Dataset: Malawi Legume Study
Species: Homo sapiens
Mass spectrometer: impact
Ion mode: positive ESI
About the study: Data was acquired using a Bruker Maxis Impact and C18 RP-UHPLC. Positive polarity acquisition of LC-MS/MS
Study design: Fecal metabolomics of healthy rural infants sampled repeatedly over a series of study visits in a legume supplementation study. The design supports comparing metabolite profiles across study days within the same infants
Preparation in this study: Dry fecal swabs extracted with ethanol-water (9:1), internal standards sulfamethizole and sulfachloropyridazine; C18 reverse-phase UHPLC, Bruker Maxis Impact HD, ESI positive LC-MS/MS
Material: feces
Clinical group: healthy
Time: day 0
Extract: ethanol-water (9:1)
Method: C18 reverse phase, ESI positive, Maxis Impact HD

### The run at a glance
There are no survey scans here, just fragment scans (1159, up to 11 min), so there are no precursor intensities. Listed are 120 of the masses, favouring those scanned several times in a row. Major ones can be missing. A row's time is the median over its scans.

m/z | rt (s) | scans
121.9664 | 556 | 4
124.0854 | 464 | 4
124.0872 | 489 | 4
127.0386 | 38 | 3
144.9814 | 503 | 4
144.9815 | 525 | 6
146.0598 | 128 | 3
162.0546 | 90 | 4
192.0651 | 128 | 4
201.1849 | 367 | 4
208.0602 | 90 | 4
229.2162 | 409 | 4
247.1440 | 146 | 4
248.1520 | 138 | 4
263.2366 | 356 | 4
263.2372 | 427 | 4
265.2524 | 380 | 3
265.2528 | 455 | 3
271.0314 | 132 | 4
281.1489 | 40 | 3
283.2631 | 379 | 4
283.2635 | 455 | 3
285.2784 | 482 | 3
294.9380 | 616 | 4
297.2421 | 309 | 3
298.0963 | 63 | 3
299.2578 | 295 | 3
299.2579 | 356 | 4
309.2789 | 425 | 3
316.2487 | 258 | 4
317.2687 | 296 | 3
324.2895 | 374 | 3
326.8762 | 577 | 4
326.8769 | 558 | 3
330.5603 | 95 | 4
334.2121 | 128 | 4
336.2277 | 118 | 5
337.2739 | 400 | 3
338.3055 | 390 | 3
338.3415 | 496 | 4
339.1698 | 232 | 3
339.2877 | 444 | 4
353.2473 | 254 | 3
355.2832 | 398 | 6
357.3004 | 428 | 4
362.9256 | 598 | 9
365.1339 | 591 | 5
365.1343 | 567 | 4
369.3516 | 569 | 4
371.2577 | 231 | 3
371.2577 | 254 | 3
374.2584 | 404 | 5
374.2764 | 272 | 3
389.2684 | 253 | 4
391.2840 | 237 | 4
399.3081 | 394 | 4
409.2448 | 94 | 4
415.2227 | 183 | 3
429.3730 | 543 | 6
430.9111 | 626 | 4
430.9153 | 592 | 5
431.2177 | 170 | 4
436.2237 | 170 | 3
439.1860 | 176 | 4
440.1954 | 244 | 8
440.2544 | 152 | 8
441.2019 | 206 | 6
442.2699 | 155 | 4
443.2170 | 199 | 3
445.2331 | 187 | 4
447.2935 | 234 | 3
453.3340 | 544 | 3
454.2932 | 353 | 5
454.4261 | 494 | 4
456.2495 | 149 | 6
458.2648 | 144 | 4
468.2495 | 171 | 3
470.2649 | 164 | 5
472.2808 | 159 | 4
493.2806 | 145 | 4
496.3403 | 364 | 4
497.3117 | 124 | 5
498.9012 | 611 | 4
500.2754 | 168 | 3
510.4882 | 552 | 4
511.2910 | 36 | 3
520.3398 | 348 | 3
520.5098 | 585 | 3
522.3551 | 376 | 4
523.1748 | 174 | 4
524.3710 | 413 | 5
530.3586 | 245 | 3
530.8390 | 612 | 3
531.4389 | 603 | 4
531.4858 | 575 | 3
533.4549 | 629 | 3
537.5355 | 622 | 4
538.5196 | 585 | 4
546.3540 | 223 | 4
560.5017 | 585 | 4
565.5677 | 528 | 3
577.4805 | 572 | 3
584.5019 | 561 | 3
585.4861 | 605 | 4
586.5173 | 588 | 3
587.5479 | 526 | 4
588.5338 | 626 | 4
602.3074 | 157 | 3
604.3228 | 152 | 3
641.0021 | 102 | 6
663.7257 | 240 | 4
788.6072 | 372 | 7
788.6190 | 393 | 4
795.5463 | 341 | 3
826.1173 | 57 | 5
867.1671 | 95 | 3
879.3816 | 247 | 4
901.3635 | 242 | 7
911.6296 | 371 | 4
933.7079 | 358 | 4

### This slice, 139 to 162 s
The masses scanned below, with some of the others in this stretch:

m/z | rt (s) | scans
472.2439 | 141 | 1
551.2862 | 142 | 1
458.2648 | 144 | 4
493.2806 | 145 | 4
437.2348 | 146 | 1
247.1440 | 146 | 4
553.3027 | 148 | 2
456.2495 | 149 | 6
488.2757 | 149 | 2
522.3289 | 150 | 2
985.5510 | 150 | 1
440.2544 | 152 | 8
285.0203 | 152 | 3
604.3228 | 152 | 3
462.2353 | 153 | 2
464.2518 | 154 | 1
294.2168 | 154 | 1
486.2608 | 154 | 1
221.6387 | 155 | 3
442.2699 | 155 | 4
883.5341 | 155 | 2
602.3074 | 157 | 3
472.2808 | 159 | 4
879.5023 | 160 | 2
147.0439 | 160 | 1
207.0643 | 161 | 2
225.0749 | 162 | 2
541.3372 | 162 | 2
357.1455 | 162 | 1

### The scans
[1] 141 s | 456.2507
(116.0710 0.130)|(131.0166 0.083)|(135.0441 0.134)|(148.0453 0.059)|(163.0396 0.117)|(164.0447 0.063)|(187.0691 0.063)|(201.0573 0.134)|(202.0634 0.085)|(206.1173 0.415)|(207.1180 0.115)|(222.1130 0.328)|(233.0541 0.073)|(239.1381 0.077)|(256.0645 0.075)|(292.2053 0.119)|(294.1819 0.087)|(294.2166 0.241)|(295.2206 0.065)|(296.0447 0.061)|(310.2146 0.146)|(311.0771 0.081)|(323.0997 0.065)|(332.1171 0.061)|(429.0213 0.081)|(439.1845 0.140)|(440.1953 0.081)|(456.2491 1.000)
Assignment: Tentative composition C25H34N3O5+. This scan alone may not settle the call.
Assigned peaks:
- 456.2491: C25H34N3O5+ (precursor)
- 310.2146: C18H30O4+•
- 294.2166: C16H28N3O2+
- 294.1819: C15H24N3O3+
- 292.2053: C21H26N+
- 222.1130: C12H16NO3+
- 206.1173: C12H16NO2+
- 202.0634: C12H10O3+•
- 164.0447: C7H6N3O2+
- 163.0396: C9H7O3+
- 135.0441: C8H7O2+
- 116.0710: C5H10NO2+

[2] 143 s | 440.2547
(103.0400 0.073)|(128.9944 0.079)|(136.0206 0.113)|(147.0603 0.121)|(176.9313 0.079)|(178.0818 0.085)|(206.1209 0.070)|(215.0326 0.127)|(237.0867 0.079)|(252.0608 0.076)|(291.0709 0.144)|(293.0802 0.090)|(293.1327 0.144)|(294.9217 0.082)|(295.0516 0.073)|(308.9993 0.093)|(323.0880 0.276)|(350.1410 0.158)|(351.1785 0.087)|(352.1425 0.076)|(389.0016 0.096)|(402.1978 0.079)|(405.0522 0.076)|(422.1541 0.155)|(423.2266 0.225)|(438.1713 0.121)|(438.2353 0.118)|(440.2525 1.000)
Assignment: Tentative composition C25H34N3O4+. This scan alone may not settle the call.

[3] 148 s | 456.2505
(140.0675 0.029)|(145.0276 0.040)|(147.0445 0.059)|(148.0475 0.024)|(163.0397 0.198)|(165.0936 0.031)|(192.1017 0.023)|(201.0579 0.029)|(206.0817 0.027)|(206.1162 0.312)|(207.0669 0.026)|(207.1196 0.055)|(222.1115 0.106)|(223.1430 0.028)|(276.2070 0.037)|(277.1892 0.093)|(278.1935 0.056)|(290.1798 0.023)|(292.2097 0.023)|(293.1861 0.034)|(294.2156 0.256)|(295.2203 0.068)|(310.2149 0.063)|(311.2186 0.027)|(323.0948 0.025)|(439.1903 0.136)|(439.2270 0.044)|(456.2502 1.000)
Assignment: Tentative composition C25H34N3O5+. This scan alone may not settle the call.

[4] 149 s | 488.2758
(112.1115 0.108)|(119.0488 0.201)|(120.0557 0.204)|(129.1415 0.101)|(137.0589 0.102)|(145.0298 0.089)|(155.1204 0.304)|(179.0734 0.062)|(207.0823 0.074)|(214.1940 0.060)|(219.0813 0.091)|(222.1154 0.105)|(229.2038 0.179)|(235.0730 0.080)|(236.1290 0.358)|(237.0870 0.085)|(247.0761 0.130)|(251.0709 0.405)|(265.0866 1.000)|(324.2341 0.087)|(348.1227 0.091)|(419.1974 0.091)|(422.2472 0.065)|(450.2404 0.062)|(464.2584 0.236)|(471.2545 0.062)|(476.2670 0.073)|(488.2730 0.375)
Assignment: C26H38N3O6+; most likely C26H37N3O6 as [M+H]+. No structure assigned. Class: Phenols. This scan alone may not settle the call.
Assigned peaks:
- 488.2730: C26H38N3O6+ (precursor)
- 265.0866: C17H13O3+
- 251.0709: C16H11O3+
- 247.0761: C17H11O2+
- 237.0870: C11H13N2O4+
- 236.1290: C13H18NO3+
- 222.1154: C15H14N2+•
- 219.0813: C16H11O+
- 120.0557: C6H6N3+
- 119.0488: C8H7O+
- 112.1115: C7H14N+

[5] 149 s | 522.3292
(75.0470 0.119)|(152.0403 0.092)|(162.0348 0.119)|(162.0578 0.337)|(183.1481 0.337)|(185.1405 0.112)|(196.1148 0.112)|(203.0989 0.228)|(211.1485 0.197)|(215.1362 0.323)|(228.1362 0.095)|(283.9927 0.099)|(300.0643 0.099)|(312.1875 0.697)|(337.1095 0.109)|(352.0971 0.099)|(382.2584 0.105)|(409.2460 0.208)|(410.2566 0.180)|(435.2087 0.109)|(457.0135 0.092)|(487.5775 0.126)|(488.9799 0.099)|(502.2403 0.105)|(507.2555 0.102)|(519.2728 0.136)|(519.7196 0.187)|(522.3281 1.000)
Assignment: Ion formula C26H44N5O6+; adduct and structure open. This scan alone may not settle the call.

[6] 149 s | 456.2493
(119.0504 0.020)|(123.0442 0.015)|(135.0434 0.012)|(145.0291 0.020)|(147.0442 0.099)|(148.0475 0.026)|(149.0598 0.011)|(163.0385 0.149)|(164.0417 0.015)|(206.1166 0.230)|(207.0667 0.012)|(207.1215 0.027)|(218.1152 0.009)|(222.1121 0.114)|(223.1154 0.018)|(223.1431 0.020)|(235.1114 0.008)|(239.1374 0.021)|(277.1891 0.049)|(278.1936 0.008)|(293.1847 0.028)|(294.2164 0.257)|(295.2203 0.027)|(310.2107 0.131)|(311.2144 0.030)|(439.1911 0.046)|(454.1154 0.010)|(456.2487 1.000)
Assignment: C25H34N3O5+; most likely C25H33N3O5 as [M+H]+. No structure assigned.

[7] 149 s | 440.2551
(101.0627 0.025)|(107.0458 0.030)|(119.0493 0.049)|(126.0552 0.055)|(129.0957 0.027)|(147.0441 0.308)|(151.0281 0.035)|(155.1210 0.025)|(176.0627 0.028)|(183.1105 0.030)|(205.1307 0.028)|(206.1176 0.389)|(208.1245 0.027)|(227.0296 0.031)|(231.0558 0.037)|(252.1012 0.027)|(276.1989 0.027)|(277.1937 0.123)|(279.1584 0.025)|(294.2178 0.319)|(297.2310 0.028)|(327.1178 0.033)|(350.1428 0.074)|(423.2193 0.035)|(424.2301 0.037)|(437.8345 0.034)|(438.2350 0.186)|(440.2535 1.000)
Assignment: C25H34N3O4+; most likely C25H33N3O4 as [M+H]+. No structure assigned.
Assigned peaks:
- 440.2535: C25H34N3O4+ (precursor)
- 294.2178: C16H28N3O2+
- 279.1584: C16H23O4+
- 252.1012: C16H14NO2+
- 206.1176: C12H16NO2+
- 147.0441: C9H7O2+
- 126.0552: C6H8NO2+
- 119.0493: C8H7O+
- 107.0458: C2H7N2O3+
Candidates for C25H33N3O4 [M+H]+, with the chance of each:
- O=C(C=Cc1ccc(O)cc1)NCCCCNCCCNC(=O)CCc1ccc(O)cc1 (in silico): 20%
- other: 80%

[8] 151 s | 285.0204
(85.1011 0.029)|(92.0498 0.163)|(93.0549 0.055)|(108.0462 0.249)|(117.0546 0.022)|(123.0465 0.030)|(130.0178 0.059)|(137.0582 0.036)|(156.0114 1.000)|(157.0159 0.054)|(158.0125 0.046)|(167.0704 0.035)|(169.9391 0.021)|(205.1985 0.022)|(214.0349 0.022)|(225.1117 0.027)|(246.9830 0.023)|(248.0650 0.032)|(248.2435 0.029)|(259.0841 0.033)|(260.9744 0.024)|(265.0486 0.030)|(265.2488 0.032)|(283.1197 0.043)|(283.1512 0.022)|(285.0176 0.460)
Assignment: [M+H]+ of C10H9ClN4O2S, probably Sulfachloropyridazine, Nc1ccc(S(=O)(=O)Nc2ccc(Cl)nn2)cc1. Class: Benzene and substituted derivatives.
Assigned peaks:
- 158.0125: C5H5ClN3O+
- 156.0114: C6H6NO2S+
- 92.0498: C6H6N+
Candidates for C10H9ClN4O2S [M+H]+, with the chance of each:
- Sulfachloropyridazine, Nc1ccc(S(=O)(=O)Nc2ccc(Cl)nn2)cc1: 87%
- Sulfaclozine, Nc1ccc(S(=O)(=O)Nc2cncc(Cl)n2)cc1: 4%
- other: 9%

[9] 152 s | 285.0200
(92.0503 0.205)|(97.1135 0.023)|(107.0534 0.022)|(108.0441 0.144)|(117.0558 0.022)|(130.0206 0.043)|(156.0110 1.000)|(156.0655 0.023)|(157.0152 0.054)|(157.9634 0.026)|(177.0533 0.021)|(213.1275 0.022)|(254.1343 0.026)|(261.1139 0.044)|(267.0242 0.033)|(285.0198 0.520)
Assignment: [M+H]+ of C10H9ClN4O2S, probably Sulfachloropyridazine, Nc1ccc(S(=O)(=O)Nc2ccc(Cl)nn2)cc1. Class: Benzene and substituted derivatives.
Assigned peaks:
- 285.0198: C10H10ClN4O2S+ (precursor)
- 156.0110: C6H6NO2S+
- 108.0441: C6H6NO+
- 92.0503: C6H6N+
Candidates for C10H9ClN4O2S [M+H]+, with the chance of each:
- Sulfachloropyridazine, Nc1ccc(S(=O)(=O)Nc2ccc(Cl)nn2)cc1: 88%
- Sulfaclozine, Nc1ccc(S(=O)(=O)Nc2cncc(Cl)n2)cc1: 4%
- other: 8%

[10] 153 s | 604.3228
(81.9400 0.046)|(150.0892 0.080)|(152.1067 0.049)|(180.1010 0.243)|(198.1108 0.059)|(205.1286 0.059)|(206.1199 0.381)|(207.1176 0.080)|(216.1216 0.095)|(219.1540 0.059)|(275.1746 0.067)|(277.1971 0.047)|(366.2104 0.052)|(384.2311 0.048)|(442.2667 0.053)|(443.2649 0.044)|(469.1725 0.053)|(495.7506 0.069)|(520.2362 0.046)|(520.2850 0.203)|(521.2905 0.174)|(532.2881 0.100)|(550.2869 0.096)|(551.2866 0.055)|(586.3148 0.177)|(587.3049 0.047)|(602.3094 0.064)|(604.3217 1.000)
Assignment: Mass differences fit H2O to 586.3148. No confident formula. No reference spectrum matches.

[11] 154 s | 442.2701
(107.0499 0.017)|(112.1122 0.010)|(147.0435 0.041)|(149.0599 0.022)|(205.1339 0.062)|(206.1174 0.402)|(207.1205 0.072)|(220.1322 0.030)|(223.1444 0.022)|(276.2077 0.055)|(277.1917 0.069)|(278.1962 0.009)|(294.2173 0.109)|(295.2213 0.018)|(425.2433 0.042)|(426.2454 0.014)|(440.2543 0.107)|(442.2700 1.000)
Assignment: C25H36N3O4+; most likely C25H35N3O4 as [M+H]+. No structure assigned. Class: Phenols.
Assigned peaks:
- 442.2700: C25H36N3O4+ (precursor)
- 425.2433: C25H33N2O4+ (loss of NH3)
- 294.2173: C16H28N3O2+
- 277.1917: C16H25N2O2+
- 276.2077: C16H26N3O+
- 223.1444: C12H19N2O2+
- 206.1174: C12H16NO2+
- 205.1339: C12H17N2O+
- 149.0599: C9H9O2+
- 147.0435: C9H7O2+
- 107.0499: C7H7O+
Candidates for C25H35N3O4 [M+H]+, with the chance of each:
- NCCCCN(CCCNC(=O)CCc1ccc(O)cc1)C(=O)CCc1ccc(O)cc1 (in silico): 11%
- O=C(CCc1ccc(O)cc1)NCCCCNCCCNC(=O)CCc1ccc(O)cc1 (in silico): 5%
- other: 84%

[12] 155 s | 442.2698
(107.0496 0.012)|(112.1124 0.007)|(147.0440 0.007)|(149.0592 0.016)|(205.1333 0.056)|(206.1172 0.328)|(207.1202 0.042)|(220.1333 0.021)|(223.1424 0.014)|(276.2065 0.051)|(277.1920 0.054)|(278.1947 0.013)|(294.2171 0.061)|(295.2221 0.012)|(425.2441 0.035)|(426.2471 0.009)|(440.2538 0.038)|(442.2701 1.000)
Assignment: C25H36N3O4+; most likely C25H35N3O4 as [M+H]+. No structure assigned.
Assigned peaks:
- 442.2701: C25H36N3O4+ (precursor)
- 425.2441: C25H33N2O4+ (loss of NH3)
- 294.2171: C16H28N3O2+
- 277.1920: C16H25N2O2+
- 276.2065: C16H26N3O+
- 220.1333: C13H18NO2+
- 206.1172: C12H16NO2+
- 205.1333: C12H17N2O+
- 149.0592: C9H9O2+
Candidates for C25H35N3O4 [M+H]+, with the chance of each:
- NCCCCN(CCCNC(=O)CCc1ccc(O)cc1)C(=O)CCc1ccc(O)cc1 (in silico): 11%
- O=C(CCc1ccc(O)cc1)NCCCCNCCCNC(=O)CCc1ccc(O)cc1 (in silico): 5%
- other: 84%

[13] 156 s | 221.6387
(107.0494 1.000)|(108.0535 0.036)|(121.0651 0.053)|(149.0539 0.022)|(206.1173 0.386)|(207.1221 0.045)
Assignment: No confident formula. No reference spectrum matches.

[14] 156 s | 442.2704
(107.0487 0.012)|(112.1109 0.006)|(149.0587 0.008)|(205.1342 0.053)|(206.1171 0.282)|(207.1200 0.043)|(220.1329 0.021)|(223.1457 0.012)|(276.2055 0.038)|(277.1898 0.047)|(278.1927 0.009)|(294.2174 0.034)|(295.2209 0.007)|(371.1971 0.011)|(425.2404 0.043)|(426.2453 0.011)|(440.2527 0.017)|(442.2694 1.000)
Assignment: C25H36N3O4+; most likely C25H35N3O4 as [M+H]+. No structure assigned. Class: Phenols.
Assigned peaks:
- 442.2694: C25H36N3O4+ (precursor)
- 294.2174: C16H28N3O2+
- 220.1329: C13H18NO2+
- 206.1171: C12H16NO2+
- 205.1342: C12H17N2O+
- 107.0487: C7H7O+
Candidates for C25H35N3O4 [M+H]+, with the chance of each:
- NCCCCN(CCCNC(=O)CCc1ccc(O)cc1)C(=O)CCc1ccc(O)cc1 (in silico): 11%
- O=C(CCc1ccc(O)cc1)NCCCCNCCCNC(=O)CCc1ccc(O)cc1 (in silico): 5%
- other: 84%

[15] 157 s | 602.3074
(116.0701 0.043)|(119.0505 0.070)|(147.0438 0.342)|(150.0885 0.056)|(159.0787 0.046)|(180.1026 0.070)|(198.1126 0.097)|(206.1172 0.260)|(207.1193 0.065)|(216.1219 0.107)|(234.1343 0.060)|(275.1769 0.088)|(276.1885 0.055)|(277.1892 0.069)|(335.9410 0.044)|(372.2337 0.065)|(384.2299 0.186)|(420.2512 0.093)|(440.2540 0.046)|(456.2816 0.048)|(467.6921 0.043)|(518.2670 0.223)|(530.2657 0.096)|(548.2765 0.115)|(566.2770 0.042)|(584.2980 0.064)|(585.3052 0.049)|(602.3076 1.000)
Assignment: Mass differences fit H2O to 584.2980, 3 H2O to 548.2765, C6H10O5 to 440.2540. Small ions: 116.0701 C5H10NO2+. No confident formula. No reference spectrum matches.

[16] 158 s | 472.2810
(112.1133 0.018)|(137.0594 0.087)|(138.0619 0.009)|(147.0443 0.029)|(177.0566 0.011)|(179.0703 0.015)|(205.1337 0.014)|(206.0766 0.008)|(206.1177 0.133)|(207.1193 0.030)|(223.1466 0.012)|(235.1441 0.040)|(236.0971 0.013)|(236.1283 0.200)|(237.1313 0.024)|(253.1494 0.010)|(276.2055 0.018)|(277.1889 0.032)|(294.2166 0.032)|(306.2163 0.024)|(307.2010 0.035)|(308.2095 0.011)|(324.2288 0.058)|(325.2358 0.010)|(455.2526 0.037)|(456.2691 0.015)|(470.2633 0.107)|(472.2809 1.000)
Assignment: Tentative composition C26H38N3O5+.
Assigned peaks:
- 472.2809: C26H38N3O5+ (precursor)
- 455.2526: C26H35N2O5+ (loss of NH3)
- 324.2288: C17H30N3O3+
- 307.2010: C17H27N2O3+
- 294.2166: C16H28N3O2+
- 236.1283: C13H18NO3+
- 235.1441: C13H19N2O2+
- 206.1177: C12H16NO2+
- 206.0766: C6H12N3O5+
- 205.1337: C12H17N2O+
- 179.0703: C10H11O3+
- 147.0443: C9H7O2+
- 137.0594: C8H9O2+
Candidates for C26H37N3O5 [M+H]+, with the chance of each:
- COc1cc(CCC(=O)NCCCN(CCCCN)C(=O)CCc2ccc(O)cc2)ccc1O (in silico): 7%
- COc1cc(CCC(=O)NCCCCNCCCNC(=O)CCc2ccc(O)cc2)ccc1O (in silico): 3%
- other: 90%

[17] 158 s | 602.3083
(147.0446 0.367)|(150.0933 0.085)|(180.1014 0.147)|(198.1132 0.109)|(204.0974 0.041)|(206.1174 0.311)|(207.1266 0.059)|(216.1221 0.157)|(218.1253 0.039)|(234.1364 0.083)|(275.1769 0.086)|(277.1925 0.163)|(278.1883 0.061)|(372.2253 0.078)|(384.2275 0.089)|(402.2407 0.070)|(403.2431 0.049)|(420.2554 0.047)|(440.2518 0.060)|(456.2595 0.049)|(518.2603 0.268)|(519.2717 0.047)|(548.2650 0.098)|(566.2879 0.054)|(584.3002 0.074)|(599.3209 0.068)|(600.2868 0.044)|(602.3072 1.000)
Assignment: Mass differences fit H2O to 584.3002, 2 H2O to 566.2879. No confident formula. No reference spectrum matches.

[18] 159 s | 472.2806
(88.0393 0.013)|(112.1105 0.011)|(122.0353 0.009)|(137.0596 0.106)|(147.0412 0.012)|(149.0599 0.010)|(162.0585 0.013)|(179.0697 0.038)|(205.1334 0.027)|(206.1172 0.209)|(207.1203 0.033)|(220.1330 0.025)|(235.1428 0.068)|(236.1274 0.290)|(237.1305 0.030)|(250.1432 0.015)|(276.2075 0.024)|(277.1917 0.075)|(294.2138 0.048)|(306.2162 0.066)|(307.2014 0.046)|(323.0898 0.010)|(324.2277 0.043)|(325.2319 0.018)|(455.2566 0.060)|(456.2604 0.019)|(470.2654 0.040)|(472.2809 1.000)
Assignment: Tentative composition C26H38N3O5+.
Assigned peaks:
- 472.2809: C26H38N3O5+ (precursor)
- 455.2566: C26H35N2O5+ (loss of NH3)
- 324.2277: C17H30N3O3+
- 307.2014: C17H27N2O3+
- 277.1917: C16H25N2O2+
- 276.2075: C16H26N3O+
- 250.1432: C14H20NO3+
- 236.1274: C13H18NO3+
- 220.1330: C13H18NO2+
- 206.1172: C12H16NO2+
- 205.1334: C12H17N2O+
- 179.0697: C10H11O3+
- 147.0412: C4H7N2O4+
- 137.0596: C8H9O2+
- 88.0393: C3H6NO2+
Candidates for C26H37N3O5 [M+H]+, with the chance of each:
- COc1cc(CCC(=O)NCCCN(CCCCN)C(=O)CCc2ccc(O)cc2)ccc1O (in silico): 7%
- COc1cc(CCC(=O)NCCCCNCCCNC(=O)CCc2ccc(O)cc2)ccc1O (in silico): 3%
- other: 90%

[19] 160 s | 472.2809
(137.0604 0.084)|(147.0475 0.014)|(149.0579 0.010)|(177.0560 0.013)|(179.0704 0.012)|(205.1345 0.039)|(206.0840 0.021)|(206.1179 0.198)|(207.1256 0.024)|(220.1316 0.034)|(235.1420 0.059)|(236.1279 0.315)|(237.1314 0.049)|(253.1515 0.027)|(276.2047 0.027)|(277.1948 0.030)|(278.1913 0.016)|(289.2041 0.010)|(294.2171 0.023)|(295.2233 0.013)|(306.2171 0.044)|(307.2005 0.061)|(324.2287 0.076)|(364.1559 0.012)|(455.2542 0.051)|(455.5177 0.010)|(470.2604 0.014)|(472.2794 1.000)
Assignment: Tentative composition C26H38N3O5+.
Assigned peaks:
- 472.2794: C26H38N3O5+ (precursor)
- 455.2542: C26H35N2O5+ (loss of NH3)
- 324.2287: C17H30N3O3+
- 306.2171: C17H28N3O2+
- 294.2171: C16H28N3O2+
- 278.1913: C20H24N+
- 277.1948: C21H25+
- 236.1279: C13H18NO3+
- 206.1179: C12H16NO2+
- 205.1345: C12H17N2O+
- 137.0604: C8H9O2+
Candidates for C26H37N3O5 [M+H]+, with the chance of each:
- COc1cc(CCC(=O)NCCCN(CCCCN)C(=O)CCc2ccc(O)cc2)ccc1O (in silico): 7%
- COc1cc(CCC(=O)NCCCCNCCCNC(=O)CCc2ccc(O)cc2)ccc1O (in silico): 3%
- other: 90%

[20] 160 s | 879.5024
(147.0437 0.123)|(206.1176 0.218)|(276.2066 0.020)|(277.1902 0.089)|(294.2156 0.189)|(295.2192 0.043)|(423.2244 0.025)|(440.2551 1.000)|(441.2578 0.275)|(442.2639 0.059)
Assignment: Tentative composition C50H67N6O8+.
Assigned peaks:
- 440.2551: C25H34N3O4+
- 206.1176: C12H16NO2+
- 147.0437: C9H7O2+

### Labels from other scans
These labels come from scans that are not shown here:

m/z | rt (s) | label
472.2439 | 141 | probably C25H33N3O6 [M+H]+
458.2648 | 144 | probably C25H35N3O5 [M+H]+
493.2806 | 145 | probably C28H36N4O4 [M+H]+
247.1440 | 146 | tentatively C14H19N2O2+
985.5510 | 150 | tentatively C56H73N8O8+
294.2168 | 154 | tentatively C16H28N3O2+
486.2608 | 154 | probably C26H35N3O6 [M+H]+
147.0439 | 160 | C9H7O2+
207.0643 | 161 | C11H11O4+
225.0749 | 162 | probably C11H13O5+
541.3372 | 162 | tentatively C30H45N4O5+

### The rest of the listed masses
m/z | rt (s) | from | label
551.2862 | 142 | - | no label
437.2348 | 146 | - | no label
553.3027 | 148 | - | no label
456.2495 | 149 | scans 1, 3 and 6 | probably C25H33N3O5 [M+H]+
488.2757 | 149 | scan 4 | probably C26H37N3O6 [M+H]+
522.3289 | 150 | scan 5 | probably C26H44N5O6+
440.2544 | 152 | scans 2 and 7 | probably C25H33N3O4 [M+H]+
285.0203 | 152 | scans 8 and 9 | likely Sulfachloropyridazine, C10H9ClN4O2S [M+H]+, often an added standard
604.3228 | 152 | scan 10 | no label
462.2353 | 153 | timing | probably [M+Na]+ of the molecule that gives 440.2544 (C25H33N3O4)
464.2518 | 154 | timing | probably [M+Na]+ of the molecule that gives 442.2699 (C25H35N3O4)
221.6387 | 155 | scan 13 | no label
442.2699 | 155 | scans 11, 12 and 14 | probably C25H35N3O4 [M+H]+
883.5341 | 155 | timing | probably [2M+H]+ of the molecule that gives 442.2699 (C25H35N3O4)
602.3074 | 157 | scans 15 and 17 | no label
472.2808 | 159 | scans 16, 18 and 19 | tentatively C26H38N3O5+
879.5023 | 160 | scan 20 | tentatively C50H67N6O8+
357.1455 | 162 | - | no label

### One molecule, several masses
- At 152 s, 2 masses probably come from one molecule, C25H33N3O4: 440.2544 [M+H]+ and 462.2353 [M+Na]+.
- At 155 s, 3 masses probably come from one molecule, C25H35N3O4: 442.2699 [M+H]+, 464.2518 [M+Na]+ and 883.5341 [2M+H]+.